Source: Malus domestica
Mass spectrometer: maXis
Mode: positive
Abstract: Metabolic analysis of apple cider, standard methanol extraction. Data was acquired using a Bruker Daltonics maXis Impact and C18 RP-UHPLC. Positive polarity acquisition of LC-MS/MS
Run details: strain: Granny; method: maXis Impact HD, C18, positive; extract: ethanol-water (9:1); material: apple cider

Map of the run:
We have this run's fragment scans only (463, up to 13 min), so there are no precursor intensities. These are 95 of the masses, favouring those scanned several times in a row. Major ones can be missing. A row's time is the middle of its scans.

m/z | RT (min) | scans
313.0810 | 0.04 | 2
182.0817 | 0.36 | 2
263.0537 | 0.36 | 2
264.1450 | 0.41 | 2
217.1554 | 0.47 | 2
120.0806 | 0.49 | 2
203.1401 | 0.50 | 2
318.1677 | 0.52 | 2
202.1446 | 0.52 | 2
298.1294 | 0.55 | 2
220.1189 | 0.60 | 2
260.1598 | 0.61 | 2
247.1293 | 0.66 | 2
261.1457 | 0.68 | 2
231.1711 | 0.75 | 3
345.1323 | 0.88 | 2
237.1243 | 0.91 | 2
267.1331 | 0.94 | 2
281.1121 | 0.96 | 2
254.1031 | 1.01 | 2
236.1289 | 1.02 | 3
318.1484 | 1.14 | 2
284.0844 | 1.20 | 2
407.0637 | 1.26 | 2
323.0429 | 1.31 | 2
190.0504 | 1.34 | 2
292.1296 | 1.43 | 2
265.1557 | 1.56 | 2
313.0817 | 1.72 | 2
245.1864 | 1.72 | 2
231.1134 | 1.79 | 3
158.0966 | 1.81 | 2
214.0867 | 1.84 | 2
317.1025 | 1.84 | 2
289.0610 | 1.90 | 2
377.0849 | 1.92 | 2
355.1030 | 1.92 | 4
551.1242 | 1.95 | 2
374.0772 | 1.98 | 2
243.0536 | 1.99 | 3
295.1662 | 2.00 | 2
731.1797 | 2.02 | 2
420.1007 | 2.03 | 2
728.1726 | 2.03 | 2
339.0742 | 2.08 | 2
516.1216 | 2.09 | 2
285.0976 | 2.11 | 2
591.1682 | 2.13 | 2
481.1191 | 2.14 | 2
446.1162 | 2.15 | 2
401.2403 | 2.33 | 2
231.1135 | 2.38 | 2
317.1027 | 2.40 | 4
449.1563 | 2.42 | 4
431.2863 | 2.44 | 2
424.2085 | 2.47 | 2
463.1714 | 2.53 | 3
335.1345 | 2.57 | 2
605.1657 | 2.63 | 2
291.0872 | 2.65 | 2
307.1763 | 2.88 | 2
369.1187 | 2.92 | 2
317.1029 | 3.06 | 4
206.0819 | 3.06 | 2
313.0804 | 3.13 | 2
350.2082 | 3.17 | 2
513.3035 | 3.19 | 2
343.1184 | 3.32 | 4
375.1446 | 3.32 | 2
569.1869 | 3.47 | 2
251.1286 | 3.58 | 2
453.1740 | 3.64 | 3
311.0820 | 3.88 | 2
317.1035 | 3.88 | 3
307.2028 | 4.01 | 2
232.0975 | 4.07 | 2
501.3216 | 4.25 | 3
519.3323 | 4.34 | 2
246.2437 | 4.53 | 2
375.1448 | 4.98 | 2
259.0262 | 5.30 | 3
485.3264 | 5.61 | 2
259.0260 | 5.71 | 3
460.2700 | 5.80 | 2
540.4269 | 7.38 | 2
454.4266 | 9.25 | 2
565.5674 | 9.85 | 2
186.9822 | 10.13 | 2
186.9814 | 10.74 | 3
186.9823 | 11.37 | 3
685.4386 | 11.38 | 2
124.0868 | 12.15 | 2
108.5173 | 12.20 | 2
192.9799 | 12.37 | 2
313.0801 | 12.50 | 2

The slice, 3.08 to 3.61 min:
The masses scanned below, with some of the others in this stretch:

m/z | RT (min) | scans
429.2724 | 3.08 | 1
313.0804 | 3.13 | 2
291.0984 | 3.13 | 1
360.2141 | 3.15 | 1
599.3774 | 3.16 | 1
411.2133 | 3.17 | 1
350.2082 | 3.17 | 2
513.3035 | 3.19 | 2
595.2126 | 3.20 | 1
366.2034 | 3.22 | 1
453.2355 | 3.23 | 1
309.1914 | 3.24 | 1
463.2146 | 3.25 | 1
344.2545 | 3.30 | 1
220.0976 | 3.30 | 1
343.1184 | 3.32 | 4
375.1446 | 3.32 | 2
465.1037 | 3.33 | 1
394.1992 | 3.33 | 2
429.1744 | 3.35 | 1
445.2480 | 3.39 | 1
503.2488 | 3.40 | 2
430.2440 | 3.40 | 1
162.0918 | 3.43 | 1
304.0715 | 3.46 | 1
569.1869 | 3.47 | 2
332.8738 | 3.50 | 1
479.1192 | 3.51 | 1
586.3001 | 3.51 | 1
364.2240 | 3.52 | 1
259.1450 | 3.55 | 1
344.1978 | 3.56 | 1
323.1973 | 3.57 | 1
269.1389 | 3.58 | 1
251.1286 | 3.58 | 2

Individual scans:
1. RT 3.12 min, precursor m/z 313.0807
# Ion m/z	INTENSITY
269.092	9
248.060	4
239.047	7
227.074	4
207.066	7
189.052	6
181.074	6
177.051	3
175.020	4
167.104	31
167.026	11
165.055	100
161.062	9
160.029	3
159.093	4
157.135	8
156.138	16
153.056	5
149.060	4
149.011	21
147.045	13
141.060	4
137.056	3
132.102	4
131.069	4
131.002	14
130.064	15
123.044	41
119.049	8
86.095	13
Tentative composition C14H14N2NaO5+. Another ion of the same compound would help confirm this.
Assigned peaks: 207.066 = C11H11O4+; 189.052 = C9H10NaO3+; 181.074 = C10H10N2Na+; 165.055 = C9H9O3+; 149.060 = C9H9O2+; 147.045 = C9H7O2+; 123.044 = C7H7O2+; 119.049 = C8H7O+

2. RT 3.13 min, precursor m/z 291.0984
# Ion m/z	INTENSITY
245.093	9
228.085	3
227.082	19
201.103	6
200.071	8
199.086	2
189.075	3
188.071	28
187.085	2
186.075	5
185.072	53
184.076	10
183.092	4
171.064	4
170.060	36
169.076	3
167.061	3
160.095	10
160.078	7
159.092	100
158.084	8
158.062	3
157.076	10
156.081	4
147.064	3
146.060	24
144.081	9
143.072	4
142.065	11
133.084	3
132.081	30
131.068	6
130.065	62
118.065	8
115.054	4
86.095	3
[M+H]+ of C14H14N2O5; best candidate, uncertain: Malonyltryptophan, O=C(O)CC(=O)NC(Cc1c[nH]c2ccccc12)C(=O)O. Class: Carboxylic acids and derivatives.
Assigned peaks: 227.082 = C13H11N2O2+ (CH2O2 + H2O lost); 201.103 = C12H13N2O+ (C2H2O4 lost); 200.071 = C12H10NO2+ (C2H5NO3 lost); 188.071 = C11H10NO2+; 185.072 = C11H9N2O+; 184.076 = C12H10NO+; 170.060 = C11H8NO+; 159.092 = C10H11N2+; 157.076 = C10H9N2+; 156.081 = C11H10N+; 146.060 = C9H8NO+; 144.081 = C10H10N+; 142.065 = C10H8N+; 132.081 = C9H10N+; 130.065 = C9H8N+; 118.065 = C8H8N+
Structure candidates for C14H14N2O5 [M+H]+, most likely first: Malonyltryptophan, O=C(O)CC(=O)NC(Cc1c[nH]c2ccccc12)C(=O)O, p=0.67; none of these, p=0.33

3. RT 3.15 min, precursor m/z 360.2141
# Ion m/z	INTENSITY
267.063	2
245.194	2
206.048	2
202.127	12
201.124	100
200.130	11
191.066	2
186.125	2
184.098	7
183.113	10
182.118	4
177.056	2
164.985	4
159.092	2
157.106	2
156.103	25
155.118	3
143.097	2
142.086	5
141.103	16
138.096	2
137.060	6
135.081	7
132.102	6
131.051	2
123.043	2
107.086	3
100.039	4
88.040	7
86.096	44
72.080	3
The ion is C16H30N3O6+. A better scan would help confirm this.

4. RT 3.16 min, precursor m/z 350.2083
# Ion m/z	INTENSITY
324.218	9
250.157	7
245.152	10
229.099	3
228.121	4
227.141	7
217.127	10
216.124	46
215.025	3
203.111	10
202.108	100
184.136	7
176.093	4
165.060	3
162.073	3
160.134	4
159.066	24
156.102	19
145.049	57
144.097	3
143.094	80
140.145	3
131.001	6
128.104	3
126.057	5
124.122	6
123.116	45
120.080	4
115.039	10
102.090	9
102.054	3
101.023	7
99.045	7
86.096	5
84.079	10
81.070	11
C18H28N3O4+; most likely C18H27N3O4 as [M+H]+. No structure assigned. A better scan would help confirm this.
Assigned peaks: 202.108 = C9H16NO4+; 159.066 = C7H11O4+; 156.102 = C8H14NO2+; 145.049 = C6H9O4+; 123.116 = C9H15+; 115.039 = C5H7O3+; 101.023 = C4H5O3+; 86.096 = C5H12N+; 81.070 = C6H9+

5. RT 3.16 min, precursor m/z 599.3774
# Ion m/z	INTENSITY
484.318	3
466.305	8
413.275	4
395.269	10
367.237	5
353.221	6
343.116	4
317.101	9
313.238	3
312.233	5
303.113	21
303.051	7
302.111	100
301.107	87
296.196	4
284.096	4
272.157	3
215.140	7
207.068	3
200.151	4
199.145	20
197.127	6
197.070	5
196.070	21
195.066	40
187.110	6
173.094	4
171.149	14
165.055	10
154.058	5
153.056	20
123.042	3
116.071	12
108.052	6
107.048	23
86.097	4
Low-mass fragments fit 171.149 C9H19N2O+, 116.071 C5H10NO2+.

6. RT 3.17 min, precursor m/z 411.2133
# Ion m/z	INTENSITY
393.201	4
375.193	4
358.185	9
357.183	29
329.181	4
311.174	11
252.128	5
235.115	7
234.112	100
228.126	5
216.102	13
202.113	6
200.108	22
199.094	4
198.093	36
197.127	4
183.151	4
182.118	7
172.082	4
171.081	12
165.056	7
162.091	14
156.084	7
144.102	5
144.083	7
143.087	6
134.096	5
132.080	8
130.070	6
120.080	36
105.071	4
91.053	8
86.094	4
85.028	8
C20H31N2O7+; most likely C20H30N2O7 as [M+H]+. No structure assigned. A better scan would help confirm this.
Assigned peaks: 393.201 = C20H29N2O6+ (H2O lost); 311.174 = C19H23N2O2+; 234.112 = C13H16NO3+; 216.102 = C13H14NO2+; 182.118 = C10H16NO2+; 171.081 = C12H11O+; 162.091 = C10H12NO+; 144.102 = C7H14NO2+; 134.096 = C9H12N+; 132.080 = C9H10N+; 120.080 = C8H10N+; 105.071 = C8H9+; 91.053 = C7H7+; 85.028 = C4H5O2+

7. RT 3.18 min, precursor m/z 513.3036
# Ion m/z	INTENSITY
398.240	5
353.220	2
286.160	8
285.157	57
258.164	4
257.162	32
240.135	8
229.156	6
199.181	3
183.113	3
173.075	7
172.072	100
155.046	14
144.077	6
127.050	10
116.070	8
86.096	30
C23H41N6O7+; most likely C23H40N6O7 as [M+H]+. No structure assigned.
Assigned peaks: 398.240 = C18H32N5O5+; 172.072 = C6H10N3O3+; 155.046 = C6H7N2O3+; 144.077 = C5H10N3O2+; 127.050 = C5H7N2O2+; 116.070 = C5H10NO2+; 86.096 = C5H12N+

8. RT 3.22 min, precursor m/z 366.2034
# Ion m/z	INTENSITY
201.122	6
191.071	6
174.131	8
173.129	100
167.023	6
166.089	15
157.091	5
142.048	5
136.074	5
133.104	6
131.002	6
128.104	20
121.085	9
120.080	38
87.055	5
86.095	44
Tentative composition C18H28N3O5+. The call may need more than this one scan.
Assigned peaks: 173.129 = C8H17N2O2+; 120.080 = C8H10N+; 87.055 = C3H7N2O+; 86.095 = C5H12N+

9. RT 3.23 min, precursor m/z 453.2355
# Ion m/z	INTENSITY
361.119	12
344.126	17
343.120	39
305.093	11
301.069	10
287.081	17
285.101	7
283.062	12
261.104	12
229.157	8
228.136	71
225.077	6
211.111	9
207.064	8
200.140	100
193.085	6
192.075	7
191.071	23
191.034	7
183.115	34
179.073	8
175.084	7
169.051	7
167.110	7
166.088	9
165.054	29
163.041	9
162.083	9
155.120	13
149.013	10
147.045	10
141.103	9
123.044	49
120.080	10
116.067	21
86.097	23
Low-mass fragments fit 123.044 C7H7O2+, 120.080 C8H10N+.

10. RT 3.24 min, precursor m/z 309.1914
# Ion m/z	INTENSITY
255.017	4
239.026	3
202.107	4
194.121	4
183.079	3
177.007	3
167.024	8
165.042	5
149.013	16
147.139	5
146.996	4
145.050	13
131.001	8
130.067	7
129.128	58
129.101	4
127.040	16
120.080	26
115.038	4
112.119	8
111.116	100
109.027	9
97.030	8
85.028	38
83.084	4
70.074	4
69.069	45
Low-mass fragments fit 120.080 C8H10N+, 85.028 C4H5O2+, 69.069 C5H9+. Possible markers: 120.080 (phenylalanine immonium).

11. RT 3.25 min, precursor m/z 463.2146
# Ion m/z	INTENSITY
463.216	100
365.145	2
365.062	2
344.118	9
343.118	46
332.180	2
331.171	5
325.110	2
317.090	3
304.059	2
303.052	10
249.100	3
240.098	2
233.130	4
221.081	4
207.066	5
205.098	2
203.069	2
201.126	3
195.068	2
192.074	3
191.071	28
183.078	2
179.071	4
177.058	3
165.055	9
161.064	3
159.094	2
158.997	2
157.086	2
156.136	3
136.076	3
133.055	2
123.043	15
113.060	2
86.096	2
Tentative composition C19H36NaO11+. A better scan would help confirm this.

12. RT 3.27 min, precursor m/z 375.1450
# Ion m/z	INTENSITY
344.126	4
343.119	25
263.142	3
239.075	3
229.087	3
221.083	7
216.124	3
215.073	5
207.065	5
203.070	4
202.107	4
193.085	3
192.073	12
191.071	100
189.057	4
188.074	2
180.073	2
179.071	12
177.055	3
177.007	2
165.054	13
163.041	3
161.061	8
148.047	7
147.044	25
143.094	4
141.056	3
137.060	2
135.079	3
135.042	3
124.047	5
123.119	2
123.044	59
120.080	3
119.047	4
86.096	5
C20H23O7+; most likely C20H22O7 as [M+H]+. No structure assigned.
Assigned peaks: 207.065 = C11H11O4+; 191.071 = C11H11O3+; 179.071 = C10H11O3+; 165.054 = C9H9O3+; 147.044 = C9H7O2+; 123.044 = C7H7O2+

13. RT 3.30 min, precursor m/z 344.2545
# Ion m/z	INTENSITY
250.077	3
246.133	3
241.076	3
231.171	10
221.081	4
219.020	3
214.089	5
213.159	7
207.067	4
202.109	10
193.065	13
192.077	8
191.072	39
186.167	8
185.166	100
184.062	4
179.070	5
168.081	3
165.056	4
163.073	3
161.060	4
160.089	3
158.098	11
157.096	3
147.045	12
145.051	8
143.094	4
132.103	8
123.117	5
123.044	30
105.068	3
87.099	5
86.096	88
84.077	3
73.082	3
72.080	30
Tentative composition C17H34N3O4+. A better scan would help confirm this.
Assigned peaks: 231.171 = C11H23N2O3+; 213.159 = C11H21N2O2+; 179.070 = C10H11O3+; 161.060 = C10H9O2+; 147.045 = C9H7O2+; 123.117 = C9H15+; 123.044 = C7H7O2+; 86.096 = C5H12N+; 72.080 = C4H10N+

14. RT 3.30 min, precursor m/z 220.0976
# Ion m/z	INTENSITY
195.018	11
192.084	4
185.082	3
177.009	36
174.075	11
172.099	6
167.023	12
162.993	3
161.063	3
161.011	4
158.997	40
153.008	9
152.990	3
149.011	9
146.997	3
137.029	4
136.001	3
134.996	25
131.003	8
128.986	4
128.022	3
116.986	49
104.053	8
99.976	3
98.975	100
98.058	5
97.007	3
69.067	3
Likely calcium adduct ion: CaC6H18N3O3+.

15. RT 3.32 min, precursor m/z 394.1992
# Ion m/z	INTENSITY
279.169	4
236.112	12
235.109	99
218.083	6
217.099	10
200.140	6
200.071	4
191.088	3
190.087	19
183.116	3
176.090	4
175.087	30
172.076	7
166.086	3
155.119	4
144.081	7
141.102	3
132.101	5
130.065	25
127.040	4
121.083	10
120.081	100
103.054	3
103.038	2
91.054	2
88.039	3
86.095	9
C19H28N3O6+; most likely C19H27N3O6 as [M+H]+. No structure assigned.
Assigned peaks: 279.169 = C15H23N2O3+; 200.140 = C9H18N3O2+; 190.087 = C11H12NO2+; 175.087 = C10H11N2O+; 172.076 = C11H10NO+; 144.081 = C10H10N+; 132.101 = C6H14NO2+; 130.065 = C9H8N+; 127.040 = C6H7O3+; 120.081 = C8H10N+; 86.095 = C5H12N+

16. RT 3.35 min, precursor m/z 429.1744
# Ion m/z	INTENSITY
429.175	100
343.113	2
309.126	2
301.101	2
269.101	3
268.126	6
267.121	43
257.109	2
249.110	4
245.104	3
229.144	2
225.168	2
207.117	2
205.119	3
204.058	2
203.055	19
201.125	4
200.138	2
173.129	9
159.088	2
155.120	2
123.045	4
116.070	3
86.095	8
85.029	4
Precursor loses C6H10O5 to 267.121, C6H12O6 to 249.110. Low-mass fragments fit 116.070 C5H10NO2+.

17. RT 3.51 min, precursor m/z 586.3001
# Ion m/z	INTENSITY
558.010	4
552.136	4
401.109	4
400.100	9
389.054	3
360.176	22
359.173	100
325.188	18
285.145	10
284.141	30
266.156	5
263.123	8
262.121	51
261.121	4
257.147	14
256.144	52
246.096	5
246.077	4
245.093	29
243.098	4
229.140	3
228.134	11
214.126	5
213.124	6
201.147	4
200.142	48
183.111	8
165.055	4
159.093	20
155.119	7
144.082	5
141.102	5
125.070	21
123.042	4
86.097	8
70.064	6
C28H40N7O7+; most likely C28H39N7O7 as [M+H]+. No structure assigned. Class: Polypeptides.
Assigned peaks: 401.109 = C18H17N4O7+; 400.100 = C16H14N7O6+; 284.141 = C18H20O3+•; 266.156 = C7H20N7O4+; 262.121 = C16H14N4+•; 256.144 = C15H18N3O+; 245.093 = C16H11N3+•; 228.134 = C10H18N3O3+; 141.102 = C7H13N2O+; 86.097 = C5H12N+; 70.064 = C4H8N+
Structure candidates for C28H39N7O7 [M+H]+, most likely first: CCC(C)C(NC(=O)C(N)CC(N)=O)C(=O)N1CCCC1C(=O)NC(Cc1c[nH]c2ccccc12)C(=O)NCC(=O)O (in silico), p=0.09; CC(C)CC(NC(=O)C(N)CC(N)=O)C(=O)N1CCCC1C(=O)NC(Cc1c[nH]c2ccccc12)C(=O)NCC(=O)O (in silico), p=0.04; none of these, p=0.87

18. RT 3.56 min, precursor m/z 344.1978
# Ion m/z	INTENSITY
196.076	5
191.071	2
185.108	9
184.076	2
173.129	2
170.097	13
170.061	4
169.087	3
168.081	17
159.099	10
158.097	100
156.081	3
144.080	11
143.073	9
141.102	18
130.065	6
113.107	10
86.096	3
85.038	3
C19H26N3O3+; most likely C19H25N3O3 as [M+H]+. No structure assigned.
Assigned peaks: 196.076 = C13H10NO+; 185.108 = C12H13N2+; 170.097 = C12H12N+; 168.081 = C12H10N+; 158.097 = C11H12N+; 144.080 = C10H10N+; 141.102 = C7H13N2O+; 130.065 = C9H8N+; 113.107 = C6H13N2+
Structure candidates for C19H25N3O3 [M+H]+, most likely first: CC(C)CC(NC(=O)C1Cc2c([nH]c3ccccc23)C(C)N1)C(=O)O (in silico), p=0.08; CCC(C)C(NC(=O)C1Cc2c([nH]c3ccccc23)C(C)N1)C(=O)O (in silico), p=0.05; none of these, p=0.87

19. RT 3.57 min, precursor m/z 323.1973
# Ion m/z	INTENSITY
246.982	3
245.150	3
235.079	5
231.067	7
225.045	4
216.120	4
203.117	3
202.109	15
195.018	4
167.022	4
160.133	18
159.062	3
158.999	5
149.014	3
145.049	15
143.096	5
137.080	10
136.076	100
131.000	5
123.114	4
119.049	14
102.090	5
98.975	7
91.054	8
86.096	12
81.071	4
C17H27N2O4+; most likely C17H26N2O4 as [M+H]+. No structure assigned.
Assigned peaks: 202.109 = C12H14N2O+•; 160.133 = C8H18NO2+; 145.049 = C6H9O4+; 136.076 = C8H10NO+; 119.049 = C8H7O+; 102.090 = C5H12NO+; 91.054 = C7H7+; 86.096 = C5H12N+

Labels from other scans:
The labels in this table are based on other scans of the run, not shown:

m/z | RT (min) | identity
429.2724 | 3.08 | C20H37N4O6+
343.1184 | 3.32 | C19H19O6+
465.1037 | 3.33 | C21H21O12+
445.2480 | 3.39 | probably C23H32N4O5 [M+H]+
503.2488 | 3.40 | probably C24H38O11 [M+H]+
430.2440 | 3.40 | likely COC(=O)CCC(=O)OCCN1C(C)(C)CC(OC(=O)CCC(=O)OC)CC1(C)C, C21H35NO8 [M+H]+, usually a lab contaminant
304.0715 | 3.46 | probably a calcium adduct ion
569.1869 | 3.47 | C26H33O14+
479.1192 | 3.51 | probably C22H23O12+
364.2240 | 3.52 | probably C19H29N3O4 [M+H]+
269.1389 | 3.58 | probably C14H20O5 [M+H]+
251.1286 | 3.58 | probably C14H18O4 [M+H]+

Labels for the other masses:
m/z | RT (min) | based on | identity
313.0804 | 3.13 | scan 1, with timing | probably [M+Na]+ of the molecule that gives 291.0984 (tentatively Malonyltryptophan)
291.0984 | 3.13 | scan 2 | tentatively Malonyltryptophan, C14H14N2O5 [M+H]+
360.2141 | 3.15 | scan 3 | probably C16H30N3O6+
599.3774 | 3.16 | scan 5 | no label
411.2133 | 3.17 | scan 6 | probably C20H30N2O7 [M+H]+
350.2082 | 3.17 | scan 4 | probably C18H27N3O4 [M+H]+
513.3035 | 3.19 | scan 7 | probably C23H40N6O7 [M+H]+
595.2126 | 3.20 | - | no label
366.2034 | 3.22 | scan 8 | tentatively C18H28N3O5+
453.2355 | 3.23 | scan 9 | no label
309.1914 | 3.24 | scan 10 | no label
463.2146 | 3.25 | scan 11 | tentatively C19H36NaO11+
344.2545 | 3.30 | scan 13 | tentatively C17H34N3O4+
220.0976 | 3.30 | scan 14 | probably a calcium adduct ion
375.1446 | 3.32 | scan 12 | probably C20H22O7 [M+H]+
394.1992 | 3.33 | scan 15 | probably C19H27N3O6 [M+H]+
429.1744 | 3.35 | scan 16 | no label
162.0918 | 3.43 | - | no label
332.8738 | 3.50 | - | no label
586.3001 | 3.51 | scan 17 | probably C28H39N7O7 [M+H]+
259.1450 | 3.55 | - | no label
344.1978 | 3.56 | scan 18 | probably C19H25N3O3 [M+H]+
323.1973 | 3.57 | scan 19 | probably C17H26N2O4 [M+H]+

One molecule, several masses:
- At 3.13 min, 2 masses probably come from one molecule, tentatively Malonyltryptophan (C14H14N2O5): 291.0984 [M+H]+ and 313.0804 [M+Na]+.